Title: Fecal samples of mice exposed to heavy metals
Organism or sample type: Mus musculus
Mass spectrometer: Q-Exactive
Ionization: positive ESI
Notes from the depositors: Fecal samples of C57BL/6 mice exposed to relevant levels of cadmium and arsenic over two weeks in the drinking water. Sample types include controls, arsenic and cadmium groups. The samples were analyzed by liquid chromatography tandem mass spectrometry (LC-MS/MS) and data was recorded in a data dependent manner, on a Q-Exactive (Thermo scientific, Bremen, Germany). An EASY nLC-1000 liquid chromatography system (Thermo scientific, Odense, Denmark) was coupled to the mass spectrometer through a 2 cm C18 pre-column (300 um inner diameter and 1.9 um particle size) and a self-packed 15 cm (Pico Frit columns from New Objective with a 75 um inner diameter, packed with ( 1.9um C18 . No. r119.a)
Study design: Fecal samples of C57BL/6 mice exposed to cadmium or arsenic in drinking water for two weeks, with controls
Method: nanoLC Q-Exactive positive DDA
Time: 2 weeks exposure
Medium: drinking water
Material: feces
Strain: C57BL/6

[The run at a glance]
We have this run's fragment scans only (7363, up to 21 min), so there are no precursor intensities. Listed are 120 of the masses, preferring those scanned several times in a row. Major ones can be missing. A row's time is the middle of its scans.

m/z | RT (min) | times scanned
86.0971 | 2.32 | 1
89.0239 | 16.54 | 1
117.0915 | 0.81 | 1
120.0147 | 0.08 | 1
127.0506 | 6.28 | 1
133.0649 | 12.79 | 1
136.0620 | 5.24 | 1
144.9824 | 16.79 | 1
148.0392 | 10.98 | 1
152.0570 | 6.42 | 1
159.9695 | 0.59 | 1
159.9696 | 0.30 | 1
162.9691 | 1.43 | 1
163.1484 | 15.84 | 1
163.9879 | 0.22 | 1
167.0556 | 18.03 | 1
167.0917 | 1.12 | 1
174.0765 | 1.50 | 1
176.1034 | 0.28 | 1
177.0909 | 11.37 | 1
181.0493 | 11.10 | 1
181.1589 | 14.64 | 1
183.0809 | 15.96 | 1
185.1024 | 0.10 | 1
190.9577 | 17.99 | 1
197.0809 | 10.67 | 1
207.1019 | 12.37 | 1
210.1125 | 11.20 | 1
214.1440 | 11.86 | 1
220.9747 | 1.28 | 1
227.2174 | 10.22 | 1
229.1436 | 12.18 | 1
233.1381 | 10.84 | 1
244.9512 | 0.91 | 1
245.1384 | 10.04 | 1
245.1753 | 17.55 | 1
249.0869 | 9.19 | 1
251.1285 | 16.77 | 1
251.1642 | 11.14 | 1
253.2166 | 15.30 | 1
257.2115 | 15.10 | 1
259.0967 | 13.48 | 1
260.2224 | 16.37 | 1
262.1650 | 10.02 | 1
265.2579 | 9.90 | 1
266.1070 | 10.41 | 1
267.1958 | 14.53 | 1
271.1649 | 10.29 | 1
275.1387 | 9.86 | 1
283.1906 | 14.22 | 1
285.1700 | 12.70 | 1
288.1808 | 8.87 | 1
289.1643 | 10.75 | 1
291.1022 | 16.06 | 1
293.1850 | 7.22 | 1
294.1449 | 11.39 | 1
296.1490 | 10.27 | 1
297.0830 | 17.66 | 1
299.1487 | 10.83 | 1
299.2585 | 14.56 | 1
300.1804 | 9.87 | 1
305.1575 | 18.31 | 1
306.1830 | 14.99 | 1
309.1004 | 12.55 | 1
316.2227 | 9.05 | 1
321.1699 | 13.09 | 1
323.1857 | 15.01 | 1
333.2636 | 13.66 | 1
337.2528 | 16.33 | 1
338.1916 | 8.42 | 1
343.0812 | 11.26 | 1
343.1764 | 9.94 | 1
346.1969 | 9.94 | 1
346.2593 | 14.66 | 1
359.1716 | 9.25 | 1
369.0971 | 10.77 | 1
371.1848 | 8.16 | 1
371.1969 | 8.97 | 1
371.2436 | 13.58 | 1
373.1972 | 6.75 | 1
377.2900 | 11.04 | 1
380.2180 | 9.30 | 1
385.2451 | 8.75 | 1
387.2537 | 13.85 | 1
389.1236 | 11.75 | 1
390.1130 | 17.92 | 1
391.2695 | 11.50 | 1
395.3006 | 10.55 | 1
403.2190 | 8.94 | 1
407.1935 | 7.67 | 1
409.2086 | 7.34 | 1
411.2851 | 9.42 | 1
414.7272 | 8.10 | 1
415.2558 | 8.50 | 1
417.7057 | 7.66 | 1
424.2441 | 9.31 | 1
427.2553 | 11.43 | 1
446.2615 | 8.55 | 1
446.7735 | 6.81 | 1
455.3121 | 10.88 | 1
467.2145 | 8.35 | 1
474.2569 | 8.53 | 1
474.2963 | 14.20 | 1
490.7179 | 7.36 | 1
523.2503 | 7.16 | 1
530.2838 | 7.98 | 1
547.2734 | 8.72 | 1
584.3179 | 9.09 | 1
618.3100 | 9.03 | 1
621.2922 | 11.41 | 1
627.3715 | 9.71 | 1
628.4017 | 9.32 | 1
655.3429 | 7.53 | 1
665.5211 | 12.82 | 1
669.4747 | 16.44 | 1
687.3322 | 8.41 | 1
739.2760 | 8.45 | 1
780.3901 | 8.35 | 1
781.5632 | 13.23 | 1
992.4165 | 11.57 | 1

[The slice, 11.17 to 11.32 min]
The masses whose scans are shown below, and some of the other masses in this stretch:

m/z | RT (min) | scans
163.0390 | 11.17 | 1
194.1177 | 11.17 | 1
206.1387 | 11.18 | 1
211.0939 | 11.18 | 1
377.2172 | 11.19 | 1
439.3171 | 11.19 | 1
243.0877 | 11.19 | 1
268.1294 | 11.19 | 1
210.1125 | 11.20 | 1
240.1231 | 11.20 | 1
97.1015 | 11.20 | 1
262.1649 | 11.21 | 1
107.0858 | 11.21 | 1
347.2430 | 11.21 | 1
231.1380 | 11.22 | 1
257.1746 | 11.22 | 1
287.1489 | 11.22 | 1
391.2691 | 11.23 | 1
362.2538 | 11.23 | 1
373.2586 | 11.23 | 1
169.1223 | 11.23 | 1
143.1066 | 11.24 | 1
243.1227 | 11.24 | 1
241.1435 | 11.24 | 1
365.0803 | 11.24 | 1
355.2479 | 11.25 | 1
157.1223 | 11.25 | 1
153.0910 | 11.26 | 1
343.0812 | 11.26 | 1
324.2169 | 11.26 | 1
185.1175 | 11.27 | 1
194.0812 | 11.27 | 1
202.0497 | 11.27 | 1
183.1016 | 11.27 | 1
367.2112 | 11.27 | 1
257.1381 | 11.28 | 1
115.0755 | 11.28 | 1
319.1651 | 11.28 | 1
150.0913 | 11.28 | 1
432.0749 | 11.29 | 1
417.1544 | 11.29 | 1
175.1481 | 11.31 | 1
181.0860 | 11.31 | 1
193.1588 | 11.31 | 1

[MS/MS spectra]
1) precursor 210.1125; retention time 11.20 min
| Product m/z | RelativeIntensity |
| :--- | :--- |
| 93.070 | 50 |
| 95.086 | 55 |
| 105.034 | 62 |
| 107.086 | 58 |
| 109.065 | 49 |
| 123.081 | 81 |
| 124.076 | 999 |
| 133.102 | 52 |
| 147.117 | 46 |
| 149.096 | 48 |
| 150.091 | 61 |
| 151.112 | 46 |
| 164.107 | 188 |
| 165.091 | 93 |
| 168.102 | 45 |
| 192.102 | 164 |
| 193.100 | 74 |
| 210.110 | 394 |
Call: Likely formula C11H15NO3 ([M+H]+, ion C11H16NO3+).
Assigned peaks: m/z 165.091 C10H13O2+ loss of CH3NO | m/z 151.112 C10H15O+ loss of CHNO2 | m/z 149.096 C10H13O+ loss of CH3NO2 | m/z 133.102 C10H13+ loss of CH3NO3 | m/z 124.076 C7H10NO+ loss of C4H6O2 | m/z 123.081 C8H11O+ loss of C3H5NO2 | m/z 109.065 C7H9O+ | m/z 107.086 C8H11+ | m/z 105.034 C7H5O+ | m/z 95.086 C7H11+ | m/z 93.070 C7H9+

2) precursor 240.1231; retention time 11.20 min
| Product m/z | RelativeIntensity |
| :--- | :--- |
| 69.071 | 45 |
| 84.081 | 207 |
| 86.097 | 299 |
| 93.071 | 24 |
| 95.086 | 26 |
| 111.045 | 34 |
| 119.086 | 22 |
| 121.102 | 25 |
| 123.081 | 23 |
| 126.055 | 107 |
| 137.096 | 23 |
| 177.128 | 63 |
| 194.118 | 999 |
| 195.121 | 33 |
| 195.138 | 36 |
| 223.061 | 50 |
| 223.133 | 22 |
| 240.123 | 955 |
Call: Likely formula C12H17NO4 ([M+H]+, ion C12H18NO4+).
Assigned peaks: m/z 240.123 precursor | m/z 194.118 C11H16NO2+ loss of CH2O2 | m/z 126.055 C6H8NO2+ | m/z 86.097 C5H12N+ | m/z 84.081 C5H10N+ | m/z 69.071 C5H9+

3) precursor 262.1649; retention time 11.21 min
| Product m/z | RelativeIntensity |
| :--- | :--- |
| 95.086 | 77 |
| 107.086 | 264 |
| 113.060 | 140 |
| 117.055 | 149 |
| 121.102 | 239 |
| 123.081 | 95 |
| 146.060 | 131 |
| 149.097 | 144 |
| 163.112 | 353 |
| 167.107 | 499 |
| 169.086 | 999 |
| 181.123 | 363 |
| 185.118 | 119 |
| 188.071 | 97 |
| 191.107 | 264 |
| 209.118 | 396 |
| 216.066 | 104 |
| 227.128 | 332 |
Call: Likely formula C12H20O5 ([M+NH4]+, ion C12H24NO5+).
Assigned peaks: m/z 227.128 C12H19O4+ loss of H2O + NH3 | m/z 209.118 C12H17O3+ loss of 2 H2O + NH3 | m/z 191.107 C12H15O2+ | m/z 185.118 C10H17O3+ loss of C2H7NO2 | m/z 181.123 C11H17O2+ | m/z 169.086 C9H13O3+ | m/z 167.107 C10H15O2+ | m/z 163.112 C11H15O+ | m/z 149.097 C10H13O+ | m/z 123.081 C8H11O+ | m/z 121.102 C9H13+ | m/z 117.055 C5H9O3+ | m/z 113.060 C6H9O2+ | m/z 107.086 C8H11+ | m/z 95.086 C7H11+

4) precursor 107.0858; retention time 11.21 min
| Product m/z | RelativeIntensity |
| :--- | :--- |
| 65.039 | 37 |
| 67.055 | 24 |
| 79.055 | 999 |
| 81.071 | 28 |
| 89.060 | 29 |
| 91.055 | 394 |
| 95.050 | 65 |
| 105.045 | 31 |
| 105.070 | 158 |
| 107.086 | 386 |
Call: Ion formula probably C8H11+.
Assigned peaks: m/z 107.086 precursor | m/z 91.055 C7H7+ loss of CH4 | m/z 79.055 C6H7+ loss of C2H4

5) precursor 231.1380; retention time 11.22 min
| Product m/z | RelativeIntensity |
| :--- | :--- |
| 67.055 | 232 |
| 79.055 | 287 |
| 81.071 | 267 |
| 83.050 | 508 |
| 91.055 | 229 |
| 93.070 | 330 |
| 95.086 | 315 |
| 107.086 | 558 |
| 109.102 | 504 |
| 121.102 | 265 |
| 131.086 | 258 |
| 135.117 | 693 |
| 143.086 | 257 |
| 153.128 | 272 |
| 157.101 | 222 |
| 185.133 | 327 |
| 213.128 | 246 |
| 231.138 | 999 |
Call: Composition C15H19O2+; not identified further.
Assigned peaks: m/z 231.138 precursor | m/z 213.128 C15H17O+ loss of H2O | m/z 185.133 C14H17+ loss of CH2O2 | m/z 157.101 C12H13+ loss of C3H6O2 | m/z 143.086 C11H11+ loss of C4H8O2 | m/z 135.117 C10H15+ loss of C5H4O2 | m/z 131.086 C10H11+ | m/z 121.102 C9H13+ | m/z 109.102 C8H13+ | m/z 107.086 C8H11+ | m/z 95.086 C7H11+ | m/z 93.070 C7H9+ | m/z 91.055 C7H7+ | m/z 83.050 C5H7O+ | m/z 81.071 C6H9+ | m/z 79.055 C6H7+ | m/z 67.055 C5H7+

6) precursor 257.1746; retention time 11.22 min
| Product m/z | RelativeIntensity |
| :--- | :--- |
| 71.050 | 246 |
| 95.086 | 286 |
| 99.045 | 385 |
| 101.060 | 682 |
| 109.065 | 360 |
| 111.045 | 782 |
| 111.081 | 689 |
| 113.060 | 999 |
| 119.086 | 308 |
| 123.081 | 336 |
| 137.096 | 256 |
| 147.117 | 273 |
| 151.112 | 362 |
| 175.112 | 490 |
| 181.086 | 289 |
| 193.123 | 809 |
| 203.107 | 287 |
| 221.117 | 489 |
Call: Composition C14H25O4+; not identified further. This ion alone may not settle the call.
Assigned peaks: m/z 193.123 C12H17O2+ | m/z 175.112 C12H15O+ | m/z 151.112 C10H15O+ | m/z 147.117 C11H15+ | m/z 137.096 C9H13O+ | m/z 123.081 C8H11O+ | m/z 119.086 C9H11+ | m/z 113.060 C6H9O2+ | m/z 111.081 C7H11O+ | m/z 111.045 C6H7O2+ | m/z 109.065 C7H9O+ | m/z 101.060 C5H9O2+ | m/z 99.045 C5H7O2+ | m/z 95.086 C7H11+ | m/z 71.050 C4H7O+

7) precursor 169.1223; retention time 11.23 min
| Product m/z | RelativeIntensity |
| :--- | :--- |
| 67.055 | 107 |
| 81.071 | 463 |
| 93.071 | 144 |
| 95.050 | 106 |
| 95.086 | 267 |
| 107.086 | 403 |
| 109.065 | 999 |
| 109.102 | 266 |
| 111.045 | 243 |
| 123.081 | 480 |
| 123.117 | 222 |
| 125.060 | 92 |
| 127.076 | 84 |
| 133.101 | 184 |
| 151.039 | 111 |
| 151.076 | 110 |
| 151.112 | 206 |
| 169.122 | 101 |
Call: Composition C10H17O2+; not identified further.
Assigned peaks: m/z 169.122 precursor | m/z 151.112 C10H15O+ loss of H2O | m/z 133.101 C10H13+ loss of 2 H2O | m/z 127.076 C7H11O2+ loss of C3H6 | m/z 125.060 C7H9O2+ loss of C3H8 | m/z 123.117 C9H15+ loss of CH2O2 | m/z 123.081 C8H11O+ loss of C2H6O | m/z 111.045 C6H7O2+ loss of C4H10 | m/z 109.102 C8H13+ loss of C2H4O2 | m/z 109.065 C7H9O+ loss of C3H8O | m/z 107.086 C8H11+ loss of C2H6O2 | m/z 95.086 C7H11+ loss of C3H6O2 | m/z 95.050 C6H7O+ loss of C4H10O | m/z 93.071 C7H9+ loss of C3H8O2 | m/z 81.071 C6H9+ loss of C4H8O2 | m/z 67.055 C5H7+

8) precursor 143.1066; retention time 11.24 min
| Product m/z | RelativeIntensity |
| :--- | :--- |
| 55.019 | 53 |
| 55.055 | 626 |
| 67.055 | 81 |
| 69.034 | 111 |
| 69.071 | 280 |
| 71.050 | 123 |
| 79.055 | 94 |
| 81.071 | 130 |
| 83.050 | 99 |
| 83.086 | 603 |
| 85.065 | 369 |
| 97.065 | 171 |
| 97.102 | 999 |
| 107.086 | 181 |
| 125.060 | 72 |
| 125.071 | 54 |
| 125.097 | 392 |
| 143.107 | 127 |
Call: Likely formula C8H14O2 ([M+H]+, ion C8H15O2+).
Assigned peaks: m/z 143.107 precursor | m/z 125.097 C8H13O+ loss of H2O | m/z 107.086 C8H11+ loss of 2 H2O | m/z 97.102 C7H13+ loss of CH2O2 | m/z 97.065 C6H9O+ loss of C2H6O | m/z 85.065 C5H9O+ loss of C3H6O | m/z 83.086 C6H11+ loss of C2H4O2 | m/z 83.050 C5H7O+ loss of C3H8O | m/z 81.071 C6H9+ loss of C2H6O2 | m/z 79.055 C6H7+ | m/z 71.050 C4H7O+ loss of C4H8O | m/z 69.071 C5H9+ loss of C3H6O2 | m/z 69.034 C4H5O+ loss of C4H10O | m/z 67.055 C5H7+ loss of C3H8O2 | m/z 55.055 C4H7+ loss of C4H8O2 | m/z 55.019 C3H3O+ loss of C5H12O

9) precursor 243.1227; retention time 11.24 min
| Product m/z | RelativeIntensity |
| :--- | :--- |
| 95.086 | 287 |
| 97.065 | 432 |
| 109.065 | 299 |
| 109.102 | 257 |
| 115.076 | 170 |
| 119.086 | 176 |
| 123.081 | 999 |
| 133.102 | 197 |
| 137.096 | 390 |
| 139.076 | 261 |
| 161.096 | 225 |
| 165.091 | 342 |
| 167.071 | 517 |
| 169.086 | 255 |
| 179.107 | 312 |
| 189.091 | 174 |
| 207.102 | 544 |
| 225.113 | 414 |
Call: Likely formula C12H18O5 ([M+H]+, ion C12H19O5+).
Assigned peaks: m/z 225.113 C12H17O4+ loss of H2O | m/z 207.102 C12H15O3+ loss of 2 H2O | m/z 189.091 C12H13O2+ loss of 3 H2O | m/z 179.107 C11H15O2+ loss of CH2O2 + H2O | m/z 169.086 C9H13O3+ loss of C3H6O2 | m/z 167.071 C9H11O3+ loss of C3H8O2 | m/z 165.091 C10H13O2+ loss of C2H6O3 | m/z 161.096 C11H13O+ | m/z 139.076 C8H11O2+ | m/z 137.096 C9H13O+ | m/z 133.102 C10H13+ | m/z 123.081 C8H11O+ | m/z 119.086 C9H11+ | m/z 115.076 C6H11O2+ | m/z 109.102 C8H13+ | m/z 109.065 C7H9O+ | m/z 97.065 C6H9O+ | m/z 95.086 C7H11+

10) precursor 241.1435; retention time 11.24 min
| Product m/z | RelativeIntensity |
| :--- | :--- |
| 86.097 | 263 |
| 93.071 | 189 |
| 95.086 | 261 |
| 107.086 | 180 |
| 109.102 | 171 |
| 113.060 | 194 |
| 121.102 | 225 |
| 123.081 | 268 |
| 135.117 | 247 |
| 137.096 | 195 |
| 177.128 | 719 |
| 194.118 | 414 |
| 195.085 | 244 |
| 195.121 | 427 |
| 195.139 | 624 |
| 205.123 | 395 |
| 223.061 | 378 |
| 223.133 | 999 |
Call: C13H21O4+ fits the precursor's mass; [M+H]+ of C13H20O4. Structure not assigned.
Assigned peaks: m/z 223.133 C13H19O3+ loss of H2O | m/z 205.123 C13H17O2+ loss of 2 H2O | m/z 195.139 C12H19O2+ loss of CH2O2 | m/z 177.128 C12H17O+ loss of CH2O2 + H2O | m/z 137.096 C9H13O+ | m/z 135.117 C10H15+ | m/z 123.081 C8H11O+ | m/z 121.102 C9H13+ | m/z 113.060 C6H9O2+ | m/z 109.102 C8H13+ | m/z 107.086 C8H11+ | m/z 95.086 C7H11+ | m/z 93.071 C7H9+

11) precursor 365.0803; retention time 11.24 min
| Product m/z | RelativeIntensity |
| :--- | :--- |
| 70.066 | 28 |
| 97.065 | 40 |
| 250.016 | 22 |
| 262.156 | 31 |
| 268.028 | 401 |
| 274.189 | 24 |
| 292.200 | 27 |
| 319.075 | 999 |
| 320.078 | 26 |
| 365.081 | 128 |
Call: Ion formula probably C16H17N2O6S+. This ion alone may not settle the call.
Assigned peaks: m/z 365.081 precursor | m/z 319.075 C15H15N2O4S+ loss of CH2O2 | m/z 268.028 C11H10NO5S+ loss of C5H7NO

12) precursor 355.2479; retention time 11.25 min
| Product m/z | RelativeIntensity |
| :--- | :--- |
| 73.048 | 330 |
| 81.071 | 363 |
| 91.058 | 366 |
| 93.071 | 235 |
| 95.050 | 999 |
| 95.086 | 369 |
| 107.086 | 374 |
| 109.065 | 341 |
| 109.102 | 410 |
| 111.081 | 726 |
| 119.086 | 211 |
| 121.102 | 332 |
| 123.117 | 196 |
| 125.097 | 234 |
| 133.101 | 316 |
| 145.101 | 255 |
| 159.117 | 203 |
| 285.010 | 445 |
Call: Likely formula C20H34O5 ([M+H]+, ion C20H35O5+).
Assigned peaks: m/z 159.117 C12H15+ | m/z 145.101 C11H13+ | m/z 133.101 C10H13+ | m/z 125.097 C8H13O+ | m/z 123.117 C9H15+ | m/z 121.102 C9H13+ | m/z 119.086 C9H11+ | m/z 111.081 C7H11O+ | m/z 109.102 C8H13+ | m/z 109.065 C7H9O+ | m/z 107.086 C8H11+ | m/z 95.086 C7H11+ | m/z 95.050 C6H7O+ | m/z 93.071 C7H9+ | m/z 81.071 C6H9+

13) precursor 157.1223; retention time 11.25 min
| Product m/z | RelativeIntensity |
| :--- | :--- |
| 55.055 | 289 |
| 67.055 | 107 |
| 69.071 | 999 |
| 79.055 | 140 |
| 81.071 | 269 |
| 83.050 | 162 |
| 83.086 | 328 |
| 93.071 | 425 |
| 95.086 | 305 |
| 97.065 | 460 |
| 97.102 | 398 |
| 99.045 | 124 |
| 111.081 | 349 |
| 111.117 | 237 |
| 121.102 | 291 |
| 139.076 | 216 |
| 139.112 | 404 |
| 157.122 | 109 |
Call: Likely formula C9H16O2 ([M+H]+, ion C9H17O2+). Likely class: Lactones.
Possible structures for C9H16O2 [M+H]+ (probability): 0.04 Hept-trans-2-en-1-yl acetate, CCCCC=CCOC(C)=O | 0.04 hex-2-en-1-yl propanoate, CCCC=CCOC(=O)CC | 0.04 Delta-nonalactone, CCCCC1CCCC(=O)O1 | 0.03 Allyl hexanoate, C=CCOC(=O)CCCCC | 0.85 something else
Assigned peaks: m/z 157.122 precursor | m/z 139.112 C9H15O+ loss of H2O | m/z 121.102 C9H13+ loss of 2 H2O | m/z 111.117 C8H15+ loss of CH2O2 | m/z 111.081 C7H11O+ loss of C2H6O | m/z 99.045 C5H7O2+ loss of C4H10 | m/z 97.102 C7H13+ loss of C2H4O2 | m/z 97.065 C6H9O+ loss of C3H8O | m/z 95.086 C7H11+ loss of C2H6O2 | m/z 93.071 C7H9+ | m/z 83.086 C6H11+ loss of C3H6O2 | m/z 83.050 C5H7O+ loss of C4H10O | m/z 81.071 C6H9+ loss of C3H8O2 | m/z 79.055 C6H7+ | m/z 69.071 C5H9+ loss of C4H8O2 | m/z 67.055 C5H7+ loss of C4H10O2 | m/z 55.055 C4H7+

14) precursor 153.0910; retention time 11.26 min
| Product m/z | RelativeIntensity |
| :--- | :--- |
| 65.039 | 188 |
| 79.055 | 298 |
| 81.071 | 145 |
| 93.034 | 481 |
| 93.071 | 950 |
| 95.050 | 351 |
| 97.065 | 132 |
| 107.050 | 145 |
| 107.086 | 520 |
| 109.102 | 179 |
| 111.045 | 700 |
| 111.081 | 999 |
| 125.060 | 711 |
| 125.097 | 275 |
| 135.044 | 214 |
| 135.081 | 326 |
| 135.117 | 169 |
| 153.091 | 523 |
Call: Composition C9H13O2+; not identified further.
Assigned peaks: m/z 153.091 precursor | m/z 135.081 C9H11O+ loss of H2O | m/z 125.097 C8H13O+ loss of CO | m/z 125.060 C7H9O2+ loss of C2H4 | m/z 111.081 C7H11O+ loss of C2H2O | m/z 111.045 C6H7O2+ loss of C3H6 | m/z 109.102 C8H13+ loss of CO2 | m/z 107.086 C8H11+ loss of CH2O2 | m/z 107.050 C7H7O+ loss of C2H6O | m/z 97.065 C6H9O+ loss of C3H4O | m/z 95.050 C6H7O+ loss of C3H6O | m/z 93.071 C7H9+ loss of C2H4O2 | m/z 93.034 C6H5O+ loss of C3H8O | m/z 81.071 C6H9+ loss of C3H4O2 | m/z 79.055 C6H7+ loss of C3H6O2 | m/z 65.039 C5H5+ loss of C4H8O2

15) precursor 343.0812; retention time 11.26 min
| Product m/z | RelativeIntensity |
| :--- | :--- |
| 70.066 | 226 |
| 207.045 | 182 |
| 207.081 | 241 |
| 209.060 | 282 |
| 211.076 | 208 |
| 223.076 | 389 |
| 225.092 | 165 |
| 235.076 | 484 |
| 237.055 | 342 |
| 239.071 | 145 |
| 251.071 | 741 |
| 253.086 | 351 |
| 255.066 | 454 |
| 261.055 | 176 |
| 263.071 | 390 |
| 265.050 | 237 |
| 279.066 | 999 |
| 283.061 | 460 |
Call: The ion is best explained as C18H15O7+.
Assigned peaks: m/z 283.061 C16H11O5+ loss of C2H4O2 | m/z 279.066 C17H11O4+ loss of CH2O2 + H2O | m/z 265.050 C16H9O4+ loss of C2H6O3 | m/z 263.071 C17H11O3+ loss of CH4O4 | m/z 261.055 C17H9O3+ | m/z 255.066 C15H11O4+ loss of C3H4O3 | m/z 253.086 C16H13O3+ loss of C2H2O4 | m/z 251.071 C16H11O3+ loss of C2H4O4 | m/z 239.071 C15H11O3+ | m/z 237.055 C15H9O3+ | m/z 235.076 C16H11O2+ | m/z 225.092 C15H13O2+ | m/z 223.076 C15H11O2+ | m/z 211.076 C14H11O2+ | m/z 209.060 C14H9O2+ | m/z 207.081 C15H11O+

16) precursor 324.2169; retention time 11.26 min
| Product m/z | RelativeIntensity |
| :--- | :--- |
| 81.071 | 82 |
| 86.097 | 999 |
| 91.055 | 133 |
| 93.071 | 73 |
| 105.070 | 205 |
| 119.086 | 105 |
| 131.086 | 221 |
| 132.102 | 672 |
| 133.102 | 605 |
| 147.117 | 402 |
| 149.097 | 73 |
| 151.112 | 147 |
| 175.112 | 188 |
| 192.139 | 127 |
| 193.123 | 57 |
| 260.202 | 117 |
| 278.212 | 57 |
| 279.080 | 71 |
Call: Level 3: C18H29NO4 | [M+H]+ | JA-L-Ile or isomer | CCC=CCC1C(=O)CCC1CC(=O)NC(C(=O)O)C(C)CC.
Assigned peaks: m/z 278.212 C17H28NO2+ loss of CH2O2 | m/z 260.202 C17H26NO+ loss of CH2O2 + H2O | m/z 193.123 C12H17O2+ | m/z 175.112 C12H15O+ | m/z 151.112 C10H15O+ | m/z 149.097 C10H13O+ | m/z 147.117 C11H15+ | m/z 133.102 C10H13+ | m/z 132.102 C6H14NO2+ | m/z 131.086 C10H11+ | m/z 119.086 C9H11+ | m/z 105.070 C8H9+ | m/z 93.071 C7H9+ | m/z 91.055 C7H7+ | m/z 86.097 C5H12N+ | m/z 81.071 C6H9+

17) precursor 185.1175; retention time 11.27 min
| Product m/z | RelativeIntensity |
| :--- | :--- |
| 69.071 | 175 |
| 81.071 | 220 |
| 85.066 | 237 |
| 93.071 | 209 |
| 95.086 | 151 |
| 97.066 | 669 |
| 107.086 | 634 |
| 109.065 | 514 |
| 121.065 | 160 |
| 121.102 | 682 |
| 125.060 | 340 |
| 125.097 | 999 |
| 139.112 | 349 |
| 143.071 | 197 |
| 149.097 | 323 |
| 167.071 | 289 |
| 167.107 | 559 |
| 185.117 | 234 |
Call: Likely formula C10H16O3 ([M+H]+, ion C10H17O3+).
Assigned peaks: m/z 185.117 precursor | m/z 167.107 C10H15O2+ loss of H2O | m/z 149.097 C10H13O+ loss of 2 H2O | m/z 143.071 C7H11O3+ loss of C3H6 | m/z 139.112 C9H15O+ loss of CH2O2 | m/z 125.097 C8H13O+ loss of C2H4O2 | m/z 125.060 C7H9O2+ loss of C3H8O | m/z 121.102 C9H13+ loss of CH2O2 + H2O | m/z 121.065 C8H9O+ | m/z 109.065 C7H9O+ loss of C3H8O2 | m/z 107.086 C8H11+ loss of C2H6O3 | m/z 97.066 C6H9O+ loss of C4H8O2 | m/z 95.086 C7H11+ loss of C3H6O3 | m/z 93.071 C7H9+ loss of C3H8O3 | m/z 85.066 C5H9O+ | m/z 81.071 C6H9+ | m/z 69.071 C5H9+

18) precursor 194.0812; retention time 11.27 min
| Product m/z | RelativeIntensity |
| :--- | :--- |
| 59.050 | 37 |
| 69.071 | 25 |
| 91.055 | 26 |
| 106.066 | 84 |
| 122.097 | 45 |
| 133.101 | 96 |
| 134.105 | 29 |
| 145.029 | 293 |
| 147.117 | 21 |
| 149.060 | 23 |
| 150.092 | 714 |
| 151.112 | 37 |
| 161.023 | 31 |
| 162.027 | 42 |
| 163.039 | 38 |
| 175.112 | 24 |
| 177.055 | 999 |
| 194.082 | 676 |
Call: Composition C10H12NO3+; not identified further.
Assigned peaks: m/z 194.082 precursor | m/z 177.055 C10H9O3+ loss of NH3 | m/z 150.092 C9H12NO+ loss of CO2 | m/z 145.029 C9H5O2+ | m/z 122.097 C8H12N+ loss of C2O3 | m/z 106.066 C7H8N+ loss of C3H4O3

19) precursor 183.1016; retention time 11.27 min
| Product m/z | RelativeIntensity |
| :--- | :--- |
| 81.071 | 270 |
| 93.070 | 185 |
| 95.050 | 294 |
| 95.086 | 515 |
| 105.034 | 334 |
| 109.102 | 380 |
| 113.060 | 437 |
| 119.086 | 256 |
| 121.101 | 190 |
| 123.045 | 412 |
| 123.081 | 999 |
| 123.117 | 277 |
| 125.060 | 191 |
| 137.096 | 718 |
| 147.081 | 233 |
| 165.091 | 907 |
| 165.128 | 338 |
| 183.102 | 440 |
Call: Composition C10H15O3+; not identified further.
Assigned peaks: m/z 183.102 precursor | m/z 165.091 C10H13O2+ loss of H2O | m/z 147.081 C10H11O+ loss of 2 H2O | m/z 137.096 C9H13O+ loss of CH2O2 | m/z 125.060 C7H9O2+ loss of C3H6O | m/z 123.081 C8H11O+ loss of C2H4O2 | m/z 123.045 C7H7O2+ loss of C3H8O | m/z 121.101 C9H13+ loss of CH2O3 | m/z 119.086 C9H11+ loss of CH2O2 + H2O | m/z 113.060 C6H9O2+ loss of C4H6O | m/z 109.102 C8H13+ loss of C2H2O3 | m/z 105.034 C7H5O+ | m/z 95.086 C7H11+ loss of C3H4O3 | m/z 95.050 C6H7O+ loss of C4H8O2 | m/z 93.070 C7H9+ loss of C3H6O3 | m/z 81.071 C6H9+

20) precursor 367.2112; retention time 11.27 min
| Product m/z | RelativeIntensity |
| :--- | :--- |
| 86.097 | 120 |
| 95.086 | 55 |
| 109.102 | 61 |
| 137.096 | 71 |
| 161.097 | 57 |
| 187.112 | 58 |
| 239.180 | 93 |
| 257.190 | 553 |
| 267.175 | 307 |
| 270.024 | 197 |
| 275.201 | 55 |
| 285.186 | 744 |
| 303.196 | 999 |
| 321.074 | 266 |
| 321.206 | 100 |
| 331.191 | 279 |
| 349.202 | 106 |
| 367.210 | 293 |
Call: Formula C20H30O6 ([M+H]+), rings plus double bonds: 6. No structure assigned.
Assigned peaks: m/z 367.210 precursor | m/z 349.202 C20H29O5+ loss of H2O | m/z 331.191 C20H27O4+ loss of 2 H2O | m/z 321.206 C19H29O4+ loss of CH2O2 | m/z 303.196 C19H27O3+ loss of CH2O2 + H2O | m/z 285.186 C19H25O2+ | m/z 275.201 C18H27O2+ loss of C2H4O4 | m/z 267.175 C19H23O+ | m/z 257.190 C18H25O+ | m/z 239.180 C18H23+ | m/z 187.112 C13H15O+ | m/z 161.097 C11H13O+ | m/z 137.096 C9H13O+ | m/z 109.102 C8H13+ | m/z 95.086 C7H11+

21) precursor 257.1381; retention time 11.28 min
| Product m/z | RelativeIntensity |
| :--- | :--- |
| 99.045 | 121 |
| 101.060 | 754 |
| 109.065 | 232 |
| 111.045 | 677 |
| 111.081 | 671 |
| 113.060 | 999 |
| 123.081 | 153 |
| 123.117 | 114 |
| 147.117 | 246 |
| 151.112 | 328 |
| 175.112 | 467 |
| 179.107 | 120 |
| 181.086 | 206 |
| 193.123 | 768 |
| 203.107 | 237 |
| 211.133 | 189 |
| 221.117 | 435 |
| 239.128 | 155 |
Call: Composition C13H21O5+; not identified further.
Assigned peaks: m/z 239.128 C13H19O4+ loss of H2O | m/z 221.117 C13H17O3+ loss of 2 H2O | m/z 211.133 C12H19O3+ loss of CH2O2 | m/z 203.107 C13H15O2+ loss of 3 H2O | m/z 193.123 C12H17O2+ loss of CH2O2 + H2O | m/z 181.086 C10H13O3+ loss of C3H8O2 | m/z 179.107 C11H15O2+ loss of C2H6O3 | m/z 175.112 C12H15O+ | m/z 151.112 C10H15O+ | m/z 147.117 C11H15+ | m/z 123.117 C9H15+ | m/z 123.081 C8H11O+ | m/z 113.060 C6H9O2+ | m/z 111.081 C7H11O+ | m/z 111.045 C6H7O2+ | m/z 109.065 C7H9O+ | m/z 101.060 C5H9O2+ | m/z 99.045 C5H7O2+

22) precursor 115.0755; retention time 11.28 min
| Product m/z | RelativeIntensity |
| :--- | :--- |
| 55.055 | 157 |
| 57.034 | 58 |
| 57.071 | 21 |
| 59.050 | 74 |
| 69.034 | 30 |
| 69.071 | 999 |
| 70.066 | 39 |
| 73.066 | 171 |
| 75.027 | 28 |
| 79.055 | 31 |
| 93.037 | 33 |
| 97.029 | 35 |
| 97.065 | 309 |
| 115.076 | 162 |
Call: Composition C6H11O2+; not identified further. Likely class: Lactones.
Assigned peaks: m/z 115.076 precursor | m/z 97.065 C6H9O+ loss of H2O | m/z 73.066 C4H9O+ loss of C2H2O | m/z 69.071 C5H9+ loss of CH2O2 | m/z 59.050 C3H7O+ loss of C3H4O | m/z 57.034 C3H5O+ loss of C3H6O | m/z 55.055 C4H7+ loss of C2H4O2

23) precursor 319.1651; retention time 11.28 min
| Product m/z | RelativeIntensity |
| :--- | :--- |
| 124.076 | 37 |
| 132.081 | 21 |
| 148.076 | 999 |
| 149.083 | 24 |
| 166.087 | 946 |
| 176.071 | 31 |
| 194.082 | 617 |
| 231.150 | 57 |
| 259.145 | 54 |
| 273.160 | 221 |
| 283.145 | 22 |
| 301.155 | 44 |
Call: Likely formula C17H22N2O4 ([M+H]+, ion C17H23N2O4+).
Assigned peaks: m/z 301.155 C17H21N2O3+ loss of H2O | m/z 273.160 C16H21N2O2+ loss of CH2O2 | m/z 259.145 C15H19N2O2+ loss of C2H4O2 | m/z 231.150 C14H19N2O+ loss of C3H4O3 | m/z 194.082 C10H12NO3+ | m/z 166.087 C9H12NO2+ | m/z 148.076 C9H10NO+

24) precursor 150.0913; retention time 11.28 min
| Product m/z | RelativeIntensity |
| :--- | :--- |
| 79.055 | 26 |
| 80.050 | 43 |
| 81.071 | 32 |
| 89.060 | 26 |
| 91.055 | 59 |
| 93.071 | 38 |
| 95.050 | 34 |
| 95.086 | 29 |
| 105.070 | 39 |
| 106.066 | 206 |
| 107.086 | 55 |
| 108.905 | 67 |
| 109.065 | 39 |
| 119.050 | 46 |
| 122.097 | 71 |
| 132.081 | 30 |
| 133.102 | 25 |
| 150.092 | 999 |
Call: Composition C9H12NO+; not identified further.
Possible structures for C9H13NO2 [M+H-H2O]+ (probability): 0.08 5-pyrrol-1-ylpentanoic acid, O=C(O)CCCCn1cccc1 | 0.05 Deoxyepinephrine, CNCCc1ccc(O)c(O)c1 | 0.87 something else
Assigned peaks: m/z 150.092 precursor | m/z 132.081 C9H10N+ loss of H2O | m/z 122.097 C8H12N+ loss of CO | m/z 119.050 C8H7O+ loss of CH5N | m/z 109.065 C7H9O+ loss of C2H3N | m/z 107.086 C8H11+ loss of HNCO | m/z 106.066 C7H8N+ loss of C2H4O | m/z 105.070 C8H9+ loss of CH3NO | m/z 95.086 C7H11+ loss of C2HNO | m/z 95.050 C6H7O+ loss of C3H5N | m/z 93.071 C7H9+ loss of C2H3NO | m/z 91.055 C7H7+ loss of C2H5NO | m/z 81.071 C6H9+ loss of C3H3NO | m/z 80.050 C5H6N+ loss of C4H6O | m/z 79.055 C6H7+ loss of C3H5NO

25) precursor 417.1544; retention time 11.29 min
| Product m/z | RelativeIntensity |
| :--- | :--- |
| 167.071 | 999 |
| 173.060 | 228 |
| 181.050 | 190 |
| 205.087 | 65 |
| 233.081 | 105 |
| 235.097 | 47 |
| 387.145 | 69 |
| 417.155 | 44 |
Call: Composition C22H25O8+; not identified further. Likely class: Furanoid lignans.
Assigned peaks: m/z 417.155 precursor | m/z 387.145 C21H23O7+ loss of CH2O | m/z 235.097 C13H15O4+ | m/z 233.081 C13H13O4+ | m/z 205.087 C12H13O3+ | m/z 181.050 C9H9O4+ | m/z 173.060 C11H9O2+ | m/z 167.071 C9H11O3+

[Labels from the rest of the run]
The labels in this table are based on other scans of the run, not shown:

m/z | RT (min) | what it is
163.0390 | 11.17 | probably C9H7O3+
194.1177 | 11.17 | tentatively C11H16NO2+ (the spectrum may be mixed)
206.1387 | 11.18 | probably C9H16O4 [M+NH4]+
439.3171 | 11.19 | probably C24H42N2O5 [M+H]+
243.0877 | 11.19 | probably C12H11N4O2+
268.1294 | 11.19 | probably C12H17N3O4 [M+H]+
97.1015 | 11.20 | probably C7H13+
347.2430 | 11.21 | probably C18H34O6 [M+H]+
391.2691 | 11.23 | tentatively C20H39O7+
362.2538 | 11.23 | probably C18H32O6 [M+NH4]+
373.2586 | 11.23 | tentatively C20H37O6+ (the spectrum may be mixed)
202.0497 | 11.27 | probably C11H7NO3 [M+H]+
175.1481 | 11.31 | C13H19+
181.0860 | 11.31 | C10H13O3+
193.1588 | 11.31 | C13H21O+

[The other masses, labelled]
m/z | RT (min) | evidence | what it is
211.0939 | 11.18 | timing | probably [M+Na]+ of the molecule that gives 206.1387 (C9H16O4)
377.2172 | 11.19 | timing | probably [2M+H]+ of the molecule that gives 206.1387 (C9H16O4)
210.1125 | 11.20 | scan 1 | probably C11H15NO3 [M+H]+
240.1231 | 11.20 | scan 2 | probably C12H17NO4 [M+H]+
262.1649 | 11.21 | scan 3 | probably C12H20O5 [M+NH4]+
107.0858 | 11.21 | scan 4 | tentatively C8H11+
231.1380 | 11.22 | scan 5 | C15H19O2+
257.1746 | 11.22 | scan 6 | probably C14H25O4+
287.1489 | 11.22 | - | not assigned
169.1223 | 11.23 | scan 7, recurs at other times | C10H17O2+ (perhaps background, or a peak's tail)
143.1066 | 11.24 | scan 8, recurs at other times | probably C8H14O2 [M+H]+ (perhaps background, or a peak's tail)
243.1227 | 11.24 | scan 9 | probably C12H18O5 [M+H]+
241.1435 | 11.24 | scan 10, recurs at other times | probably C13H20O4 [M+H]+ (perhaps background, or a peak's tail)
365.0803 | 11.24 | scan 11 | tentatively C16H17N2O6S+
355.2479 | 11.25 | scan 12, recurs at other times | probably C20H34O5 [M+H]+ (perhaps background, or a peak's tail)
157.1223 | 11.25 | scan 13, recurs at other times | probably C9H16O2 [M+H]+ (perhaps background, or a peak's tail)
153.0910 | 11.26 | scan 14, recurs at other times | C9H13O2+ (perhaps background, or a peak's tail)
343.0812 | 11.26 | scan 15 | C18H15O7+
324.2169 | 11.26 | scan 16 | tentatively JA-L-Ile or an isomer, C18H29NO4 [M+H]+
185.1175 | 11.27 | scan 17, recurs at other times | probably C10H16O3 [M+H]+ (perhaps background, or a peak's tail)
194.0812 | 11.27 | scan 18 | C10H12NO3+
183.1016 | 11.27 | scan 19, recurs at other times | C10H15O3+ (perhaps background, or a peak's tail)
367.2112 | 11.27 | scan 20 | probably C20H30O6 [M+H]+
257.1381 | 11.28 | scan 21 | C13H21O5+
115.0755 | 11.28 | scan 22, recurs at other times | C6H11O2+ (perhaps background, or a peak's tail)
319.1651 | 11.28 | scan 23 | probably C17H22N2O4 [M+H]+
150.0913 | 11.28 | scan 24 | C9H12NO+
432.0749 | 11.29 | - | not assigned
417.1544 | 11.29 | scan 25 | C22H25O8+

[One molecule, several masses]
- At 11.18 min, 3 masses probably come from one molecule, C9H16O4: 206.1387 [M+NH4]+, 211.0939 [M+Na]+ and 377.2172 [2M+H]+.